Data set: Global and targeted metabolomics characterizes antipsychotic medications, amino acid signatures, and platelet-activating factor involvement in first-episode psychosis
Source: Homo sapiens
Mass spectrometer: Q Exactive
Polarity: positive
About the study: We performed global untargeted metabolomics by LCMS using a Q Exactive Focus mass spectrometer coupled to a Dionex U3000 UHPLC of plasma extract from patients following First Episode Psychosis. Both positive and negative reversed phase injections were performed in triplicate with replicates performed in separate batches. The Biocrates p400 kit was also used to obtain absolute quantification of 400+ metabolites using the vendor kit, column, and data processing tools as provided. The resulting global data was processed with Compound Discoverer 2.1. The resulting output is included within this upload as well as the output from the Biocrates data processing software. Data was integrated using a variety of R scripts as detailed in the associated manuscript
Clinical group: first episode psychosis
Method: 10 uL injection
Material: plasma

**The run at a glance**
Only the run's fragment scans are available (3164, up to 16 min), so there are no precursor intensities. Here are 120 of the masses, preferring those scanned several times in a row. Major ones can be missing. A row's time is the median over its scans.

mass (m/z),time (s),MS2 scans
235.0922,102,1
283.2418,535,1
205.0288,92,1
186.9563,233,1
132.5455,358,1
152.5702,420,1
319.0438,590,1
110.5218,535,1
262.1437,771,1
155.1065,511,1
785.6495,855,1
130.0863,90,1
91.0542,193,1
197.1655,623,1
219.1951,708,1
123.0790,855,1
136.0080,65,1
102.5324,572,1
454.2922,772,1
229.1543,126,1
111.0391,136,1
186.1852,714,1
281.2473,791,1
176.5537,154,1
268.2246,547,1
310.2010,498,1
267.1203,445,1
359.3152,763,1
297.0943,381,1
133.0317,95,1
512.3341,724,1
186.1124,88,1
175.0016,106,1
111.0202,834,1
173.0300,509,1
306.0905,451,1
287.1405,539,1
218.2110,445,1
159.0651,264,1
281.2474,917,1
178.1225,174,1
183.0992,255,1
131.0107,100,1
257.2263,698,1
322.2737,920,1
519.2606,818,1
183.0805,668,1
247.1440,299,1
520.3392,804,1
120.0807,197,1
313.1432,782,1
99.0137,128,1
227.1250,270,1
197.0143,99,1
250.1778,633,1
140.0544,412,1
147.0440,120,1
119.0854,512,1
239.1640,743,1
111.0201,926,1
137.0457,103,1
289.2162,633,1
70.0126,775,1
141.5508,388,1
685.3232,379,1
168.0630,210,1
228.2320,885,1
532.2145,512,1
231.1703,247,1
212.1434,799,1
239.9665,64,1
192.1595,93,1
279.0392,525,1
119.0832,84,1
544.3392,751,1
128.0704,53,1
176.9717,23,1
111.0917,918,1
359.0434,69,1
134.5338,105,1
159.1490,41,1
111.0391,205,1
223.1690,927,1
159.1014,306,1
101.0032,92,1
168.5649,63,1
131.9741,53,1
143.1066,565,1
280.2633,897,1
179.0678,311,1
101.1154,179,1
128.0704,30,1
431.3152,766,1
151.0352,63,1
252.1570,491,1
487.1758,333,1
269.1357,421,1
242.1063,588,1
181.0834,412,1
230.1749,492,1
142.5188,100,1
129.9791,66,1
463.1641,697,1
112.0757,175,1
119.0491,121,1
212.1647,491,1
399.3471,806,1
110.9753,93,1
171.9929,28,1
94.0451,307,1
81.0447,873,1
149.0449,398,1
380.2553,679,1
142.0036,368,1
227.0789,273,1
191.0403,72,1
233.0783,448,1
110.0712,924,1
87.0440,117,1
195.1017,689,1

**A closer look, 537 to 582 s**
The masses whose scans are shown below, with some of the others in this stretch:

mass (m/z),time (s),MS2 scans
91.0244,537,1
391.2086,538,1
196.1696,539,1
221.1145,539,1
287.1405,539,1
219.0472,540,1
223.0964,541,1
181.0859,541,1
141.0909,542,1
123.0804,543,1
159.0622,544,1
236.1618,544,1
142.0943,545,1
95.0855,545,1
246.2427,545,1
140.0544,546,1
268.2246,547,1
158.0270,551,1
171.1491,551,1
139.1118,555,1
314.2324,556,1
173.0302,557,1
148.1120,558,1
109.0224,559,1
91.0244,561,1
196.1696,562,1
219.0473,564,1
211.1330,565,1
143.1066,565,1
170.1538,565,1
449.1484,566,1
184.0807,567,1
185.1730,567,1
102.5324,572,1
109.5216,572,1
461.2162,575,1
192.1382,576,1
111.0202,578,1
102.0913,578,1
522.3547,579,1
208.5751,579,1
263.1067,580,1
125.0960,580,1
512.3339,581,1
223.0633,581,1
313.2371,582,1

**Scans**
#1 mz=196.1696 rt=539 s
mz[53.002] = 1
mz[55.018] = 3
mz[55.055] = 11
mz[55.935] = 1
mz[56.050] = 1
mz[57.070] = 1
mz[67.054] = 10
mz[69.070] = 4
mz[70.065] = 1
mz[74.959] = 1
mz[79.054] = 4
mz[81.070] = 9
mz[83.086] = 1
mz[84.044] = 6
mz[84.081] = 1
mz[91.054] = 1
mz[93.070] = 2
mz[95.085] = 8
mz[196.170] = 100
Ion C12H22NO+, likely [M+H]+ of C12H21NO; structure open.
Candidates for C12H21NO [M+H]+, with the chance of each:
  5-[(E)-oct-1-enyl]pyrrolidin-2-one, CCCCCCC=CC1CCC(=O)N1: 0.17
  other: 0.83
Peak formulas, by exact mass:
  53.002 = C3HO+
  55.018 = C3H3O+
  55.055 = C4H7+
  56.050 = C3H6N+
  57.070 = C4H9+
  67.054 = C5H7+
  69.070 = C5H9+
  70.065 = C4H8N+
  79.054 = C6H7+
  81.070 = C6H9+
  83.086 = C6H11+
  84.044 = C4H6NO+
  84.081 = C5H10N+
  91.054 = C7H7+
  93.070 = C7H9+
  95.085 = C7H11+
  196.170 = C12H22NO+ precursor

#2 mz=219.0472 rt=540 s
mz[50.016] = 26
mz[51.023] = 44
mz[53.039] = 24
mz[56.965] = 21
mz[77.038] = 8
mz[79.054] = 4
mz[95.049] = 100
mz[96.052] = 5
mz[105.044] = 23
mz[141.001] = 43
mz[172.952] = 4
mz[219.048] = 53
C12H10O2S, seen as [M+H]+; assigned to Diphenylsulfone, O=S(=O)(c1ccccc1)c1ccccc1.
Candidates for C12H10O2S [M+H]+, with the chance of each:
  Diphenylsulfone, O=S(=O)(c1ccccc1)c1ccccc1: 0.93
  other: 0.07
Peak formulas, by exact mass:
  50.016 = C4H2+•
  51.023 = C4H3+
  53.039 = C4H5+
  77.038 = C6H5+ phenyl
  79.054 = C6H7+ from *c1ccccc1
  95.049 = C6H7O+
  141.001 = C6H5O2S+ from *S(=O)(=O)c1ccccc1
  219.048 = C12H11O2S+ precursor

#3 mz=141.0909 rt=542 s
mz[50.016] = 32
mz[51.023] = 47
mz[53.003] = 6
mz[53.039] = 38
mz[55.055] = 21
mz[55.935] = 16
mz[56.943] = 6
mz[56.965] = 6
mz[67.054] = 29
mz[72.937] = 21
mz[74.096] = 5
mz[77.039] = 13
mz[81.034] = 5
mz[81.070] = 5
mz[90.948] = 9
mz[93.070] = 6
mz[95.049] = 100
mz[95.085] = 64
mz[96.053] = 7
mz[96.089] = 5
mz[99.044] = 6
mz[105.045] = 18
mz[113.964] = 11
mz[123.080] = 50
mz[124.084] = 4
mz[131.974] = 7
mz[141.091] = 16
The ion is C8H13O2+.
Peak formulas, by exact mass:
  50.016 = C4H2+•
  51.023 = C4H3+ (C4H10O2 lost)
  53.003 = C3HO+ (C5H12O lost)
  53.039 = C4H5+ (C4H8O2 lost)
  55.055 = C4H7+ (C4H6O2 lost)
  67.054 = C5H7+ (C3H6O2 lost)
  77.039 = C6H5+
  81.034 = C5H5O+ (C3H8O lost)
  81.070 = C6H9+ (C2H4O2 lost)
  93.070 = C7H9+ (CH4O2 lost)
  95.049 = C6H7O+ (C2H6O lost)
  95.085 = C7H11+ (CH2O2 lost)
  99.044 = C5H7O2+ (C3H6 lost)
  123.080 = C8H11O+ (H2O lost)
  141.091 = C8H13O2+ precursor

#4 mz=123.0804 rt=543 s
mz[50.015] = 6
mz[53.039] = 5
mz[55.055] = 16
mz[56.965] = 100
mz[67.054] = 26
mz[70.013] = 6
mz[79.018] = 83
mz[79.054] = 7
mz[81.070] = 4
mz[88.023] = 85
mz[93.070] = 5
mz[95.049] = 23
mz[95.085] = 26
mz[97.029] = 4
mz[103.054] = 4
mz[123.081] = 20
Ion C8H11O+, likely [M+H]+ of C8H10O; structure open.

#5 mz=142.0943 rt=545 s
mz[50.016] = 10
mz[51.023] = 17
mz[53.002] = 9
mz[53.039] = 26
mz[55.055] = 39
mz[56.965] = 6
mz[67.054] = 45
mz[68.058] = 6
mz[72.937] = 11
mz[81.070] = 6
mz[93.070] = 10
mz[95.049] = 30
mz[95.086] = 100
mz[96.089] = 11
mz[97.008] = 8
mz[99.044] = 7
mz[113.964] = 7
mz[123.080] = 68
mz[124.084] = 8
Ion C8H13O2+, likely [M+H]+ of C8H12O2; structure open. What was isolated is the M+1 isotope of that ion.

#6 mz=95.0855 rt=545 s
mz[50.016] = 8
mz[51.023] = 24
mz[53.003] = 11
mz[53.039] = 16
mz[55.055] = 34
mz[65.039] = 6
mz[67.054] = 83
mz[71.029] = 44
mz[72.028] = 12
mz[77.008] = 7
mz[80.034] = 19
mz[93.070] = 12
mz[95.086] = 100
Best ion formula, uncertain: C7H11+.
Peak formulas, by exact mass:
  51.023 = C4H3+ (C3H8 lost)
  53.039 = C4H5+ (C3H6 lost)
  55.055 = C4H7+ (C3H4 lost)
  65.039 = C5H5+ (C2H6 lost)
  67.054 = C5H7+ (C2H4 lost)
  95.086 = C7H11+ precursor

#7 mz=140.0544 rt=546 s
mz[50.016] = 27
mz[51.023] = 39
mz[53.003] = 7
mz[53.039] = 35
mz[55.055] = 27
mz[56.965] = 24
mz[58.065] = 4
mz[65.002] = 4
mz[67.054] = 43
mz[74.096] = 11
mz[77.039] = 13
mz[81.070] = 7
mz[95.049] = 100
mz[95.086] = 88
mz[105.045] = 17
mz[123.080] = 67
Fragments with one fitting formula: 81.070 C6H9+, 77.039 C6H5+, 67.054 C5H7+, 55.055 C4H7+, 53.039 C4H5+, 51.023 C4H3+.

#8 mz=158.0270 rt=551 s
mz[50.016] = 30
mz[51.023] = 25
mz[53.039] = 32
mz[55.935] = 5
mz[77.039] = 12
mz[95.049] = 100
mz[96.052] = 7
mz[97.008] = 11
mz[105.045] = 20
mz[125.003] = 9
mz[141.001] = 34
Formula C6H7NO2S, ion [M+H]+. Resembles Benzenesulfonamide (NS(=O)(=O)c1ccccc1) but not peak for peak; possibly an isomer.
Peak formulas, by exact mass:
  50.016 = C4H2+•
  51.023 = C4H3+
  53.039 = C4H5+
  77.039 = C6H5+ (H3NO2S lost)
  95.049 = C6H7O+ (HNOS lost)

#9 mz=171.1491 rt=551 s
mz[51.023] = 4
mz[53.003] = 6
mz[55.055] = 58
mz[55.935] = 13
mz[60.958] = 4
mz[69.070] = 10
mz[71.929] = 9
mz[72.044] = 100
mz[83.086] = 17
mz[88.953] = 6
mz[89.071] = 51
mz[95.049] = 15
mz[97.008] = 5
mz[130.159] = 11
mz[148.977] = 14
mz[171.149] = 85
Ion C9H19N2O+, likely [M+H]+ of C9H18N2O; structure open.
Candidates for C9H18N2O [M+H]+, with the chance of each:
  3-Cyclohexyl-1,1-dimethylurea, CN(C)C(=O)NC1CCCCC1: 0.39
  other: 0.61
Peak formulas, by exact mass:
  51.023 = C4H3+
  53.003 = C3HO+
  55.055 = C4H7+
  69.070 = C5H9+
  72.044 = C3H6NO+ (C6H13N lost)
  83.086 = C6H11+ (C3H8N2O lost)
  89.071 = C3H9N2O+ (C6H10 lost)
  171.149 = C9H19N2O+ precursor

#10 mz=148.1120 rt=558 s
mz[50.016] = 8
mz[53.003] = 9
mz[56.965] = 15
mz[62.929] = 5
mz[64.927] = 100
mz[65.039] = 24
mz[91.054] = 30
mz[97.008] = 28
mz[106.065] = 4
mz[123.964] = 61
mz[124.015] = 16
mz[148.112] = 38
Fragments with one fitting formula: 91.054 C7H7+, 65.039 C5H5+.

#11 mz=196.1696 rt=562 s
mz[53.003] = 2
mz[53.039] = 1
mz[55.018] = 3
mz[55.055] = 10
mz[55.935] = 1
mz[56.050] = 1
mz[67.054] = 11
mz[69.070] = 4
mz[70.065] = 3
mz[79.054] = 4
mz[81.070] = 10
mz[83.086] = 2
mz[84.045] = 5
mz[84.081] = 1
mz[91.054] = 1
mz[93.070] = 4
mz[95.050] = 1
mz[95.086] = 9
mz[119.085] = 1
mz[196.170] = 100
Ion C12H22NO+, likely [M+H]+ of C12H21NO; structure open.
Candidates for C12H21NO [M+H]+, with the chance of each:
  5-[(E)-oct-1-enyl]pyrrolidin-2-one, CCCCCCC=CC1CCC(=O)N1: 0.17
  other: 0.83
Peak formulas, by exact mass:
  53.003 = C3HO+
  53.039 = C4H5+
  55.018 = C3H3O+
  55.055 = C4H7+
  56.050 = C3H6N+
  67.054 = C5H7+
  69.070 = C5H9+
  70.065 = C4H8N+
  79.054 = C6H7+
  81.070 = C6H9+
  83.086 = C6H11+
  84.045 = C4H6NO+
  84.081 = C5H10N+
  91.054 = C7H7+
  93.070 = C7H9+
  95.050 = C6H7O+
  95.086 = C7H11+
  119.085 = C9H11+
  196.170 = C12H22NO+ precursor

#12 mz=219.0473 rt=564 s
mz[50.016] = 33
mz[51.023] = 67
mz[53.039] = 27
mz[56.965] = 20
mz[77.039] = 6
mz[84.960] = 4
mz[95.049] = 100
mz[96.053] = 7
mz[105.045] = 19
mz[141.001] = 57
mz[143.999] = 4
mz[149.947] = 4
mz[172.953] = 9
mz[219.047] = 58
C12H10O2S, seen as [M+H]+; assigned to Diphenylsulfone, O=S(=O)(c1ccccc1)c1ccccc1.
Candidates for C12H10O2S [M+H]+, with the chance of each:
  Diphenylsulfone, O=S(=O)(c1ccccc1)c1ccccc1: 0.92
  other: 0.08
Peak formulas, by exact mass:
  50.016 = C4H2+•
  51.023 = C4H3+
  53.039 = C4H5+
  77.039 = C6H5+ phenyl
  95.049 = C6H7O+
  141.001 = C6H5O2S+ from *S(=O)(=O)c1ccccc1
  219.047 = C12H11O2S+ precursor

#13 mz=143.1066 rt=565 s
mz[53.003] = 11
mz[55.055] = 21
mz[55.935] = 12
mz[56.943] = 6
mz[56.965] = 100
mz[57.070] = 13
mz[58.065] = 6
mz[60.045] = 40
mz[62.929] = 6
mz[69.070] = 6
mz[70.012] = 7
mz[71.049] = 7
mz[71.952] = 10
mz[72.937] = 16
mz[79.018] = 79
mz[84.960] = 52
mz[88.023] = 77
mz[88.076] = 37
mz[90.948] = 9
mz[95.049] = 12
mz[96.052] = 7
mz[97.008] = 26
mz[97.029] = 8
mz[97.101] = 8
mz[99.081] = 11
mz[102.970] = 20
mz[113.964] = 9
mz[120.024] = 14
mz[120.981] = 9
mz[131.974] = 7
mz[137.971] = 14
Ion C8H15O2+, likely [M+H]+ of C8H14O2; structure open. Some main peaks are unassigned, so the spectrum may be mixed.

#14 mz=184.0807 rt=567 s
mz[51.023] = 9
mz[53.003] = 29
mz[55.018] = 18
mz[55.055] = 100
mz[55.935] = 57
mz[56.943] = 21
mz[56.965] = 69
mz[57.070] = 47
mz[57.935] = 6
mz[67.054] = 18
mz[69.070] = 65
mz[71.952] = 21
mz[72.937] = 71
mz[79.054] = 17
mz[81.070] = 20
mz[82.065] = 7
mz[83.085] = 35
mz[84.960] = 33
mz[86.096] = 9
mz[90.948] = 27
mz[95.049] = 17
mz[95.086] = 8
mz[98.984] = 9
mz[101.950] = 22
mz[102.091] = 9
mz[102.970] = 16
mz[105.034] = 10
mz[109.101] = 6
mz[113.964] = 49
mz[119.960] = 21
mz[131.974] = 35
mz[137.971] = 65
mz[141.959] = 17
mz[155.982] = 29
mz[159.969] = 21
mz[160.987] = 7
Fragments with one fitting formula: 109.101 C8H13+, 95.086 C7H11+, 86.096 C5H12N+, 83.085 C6H11+, 82.065 C5H8N+, 81.070 C6H9+, 79.054 C6H7+, 69.070 C5H9+, 67.054 C5H7+, 57.070 C4H9+, 55.055 C4H7+, 55.018 C3H3O+, 51.023 C4H3+.

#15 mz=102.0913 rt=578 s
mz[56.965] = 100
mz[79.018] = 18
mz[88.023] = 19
Best ion formula, uncertain: C5H12NO+. This ion alone may not settle the call. Some main peaks are unassigned, so the spectrum may be mixed.

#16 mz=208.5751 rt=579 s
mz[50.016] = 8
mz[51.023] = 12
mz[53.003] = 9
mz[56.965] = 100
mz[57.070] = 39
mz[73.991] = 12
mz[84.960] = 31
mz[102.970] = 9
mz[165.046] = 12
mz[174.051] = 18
Unassigned.

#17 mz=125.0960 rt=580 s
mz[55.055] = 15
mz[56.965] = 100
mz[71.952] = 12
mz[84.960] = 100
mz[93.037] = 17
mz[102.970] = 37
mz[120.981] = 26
Best ion formula, uncertain: C8H13O+. The call may need more than this one scan. Some main peaks are unassigned, so the spectrum may be mixed.

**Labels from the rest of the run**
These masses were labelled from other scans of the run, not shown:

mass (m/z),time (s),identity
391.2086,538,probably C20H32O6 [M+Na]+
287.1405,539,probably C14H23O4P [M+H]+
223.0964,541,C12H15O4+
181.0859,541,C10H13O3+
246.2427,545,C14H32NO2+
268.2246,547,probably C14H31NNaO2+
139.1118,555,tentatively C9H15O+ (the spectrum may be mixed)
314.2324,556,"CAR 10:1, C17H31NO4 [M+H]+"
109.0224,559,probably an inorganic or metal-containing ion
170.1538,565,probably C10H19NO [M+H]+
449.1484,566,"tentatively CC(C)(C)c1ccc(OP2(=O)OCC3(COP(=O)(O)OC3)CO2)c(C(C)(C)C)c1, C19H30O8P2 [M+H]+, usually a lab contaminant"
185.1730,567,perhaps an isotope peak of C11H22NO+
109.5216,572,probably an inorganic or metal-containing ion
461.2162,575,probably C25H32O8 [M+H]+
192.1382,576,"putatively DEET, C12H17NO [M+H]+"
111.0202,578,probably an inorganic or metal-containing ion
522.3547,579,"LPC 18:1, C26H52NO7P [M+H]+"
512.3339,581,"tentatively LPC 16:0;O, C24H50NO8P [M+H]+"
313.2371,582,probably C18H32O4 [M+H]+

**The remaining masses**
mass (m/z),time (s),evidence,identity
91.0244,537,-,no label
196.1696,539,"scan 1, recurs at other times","probably C12H21NO [M+H]+ (perhaps background, or a peak's tail)"
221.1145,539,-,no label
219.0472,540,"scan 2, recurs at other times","Diphenylsulfone, C12H10O2S [M+H]+, usually a lab contaminant (perhaps background, or a peak's tail)"
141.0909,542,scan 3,C8H13O2+
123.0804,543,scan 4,probably C8H10O [M+H]+
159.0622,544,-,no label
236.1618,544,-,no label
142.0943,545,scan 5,perhaps an isotope peak of C8H13O2+
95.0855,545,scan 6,tentatively C7H11+
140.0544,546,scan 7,no label
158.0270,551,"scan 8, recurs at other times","tentatively Benzenesulfonamide or an isomer, C6H7NO2S [M+H]+ (perhaps background, or a peak's tail)"
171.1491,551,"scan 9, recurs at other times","probably C9H18N2O [M+H]+ (perhaps background, or a peak's tail)"
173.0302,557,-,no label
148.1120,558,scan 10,no label
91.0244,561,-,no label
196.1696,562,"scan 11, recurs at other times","probably C12H21NO [M+H]+ (perhaps background, or a peak's tail)"
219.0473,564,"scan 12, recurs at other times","Diphenylsulfone, C12H10O2S [M+H]+, usually a lab contaminant (perhaps background, or a peak's tail)"
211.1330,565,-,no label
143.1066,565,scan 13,probably C8H14O2 [M+H]+ (the spectrum may be mixed)
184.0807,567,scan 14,no label
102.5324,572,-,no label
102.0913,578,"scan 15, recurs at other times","tentatively C5H12NO+ (the spectrum may be mixed) (perhaps background, or a peak's tail)"
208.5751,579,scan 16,no label
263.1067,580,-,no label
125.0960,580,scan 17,tentatively C8H13O+ (the spectrum may be mixed)
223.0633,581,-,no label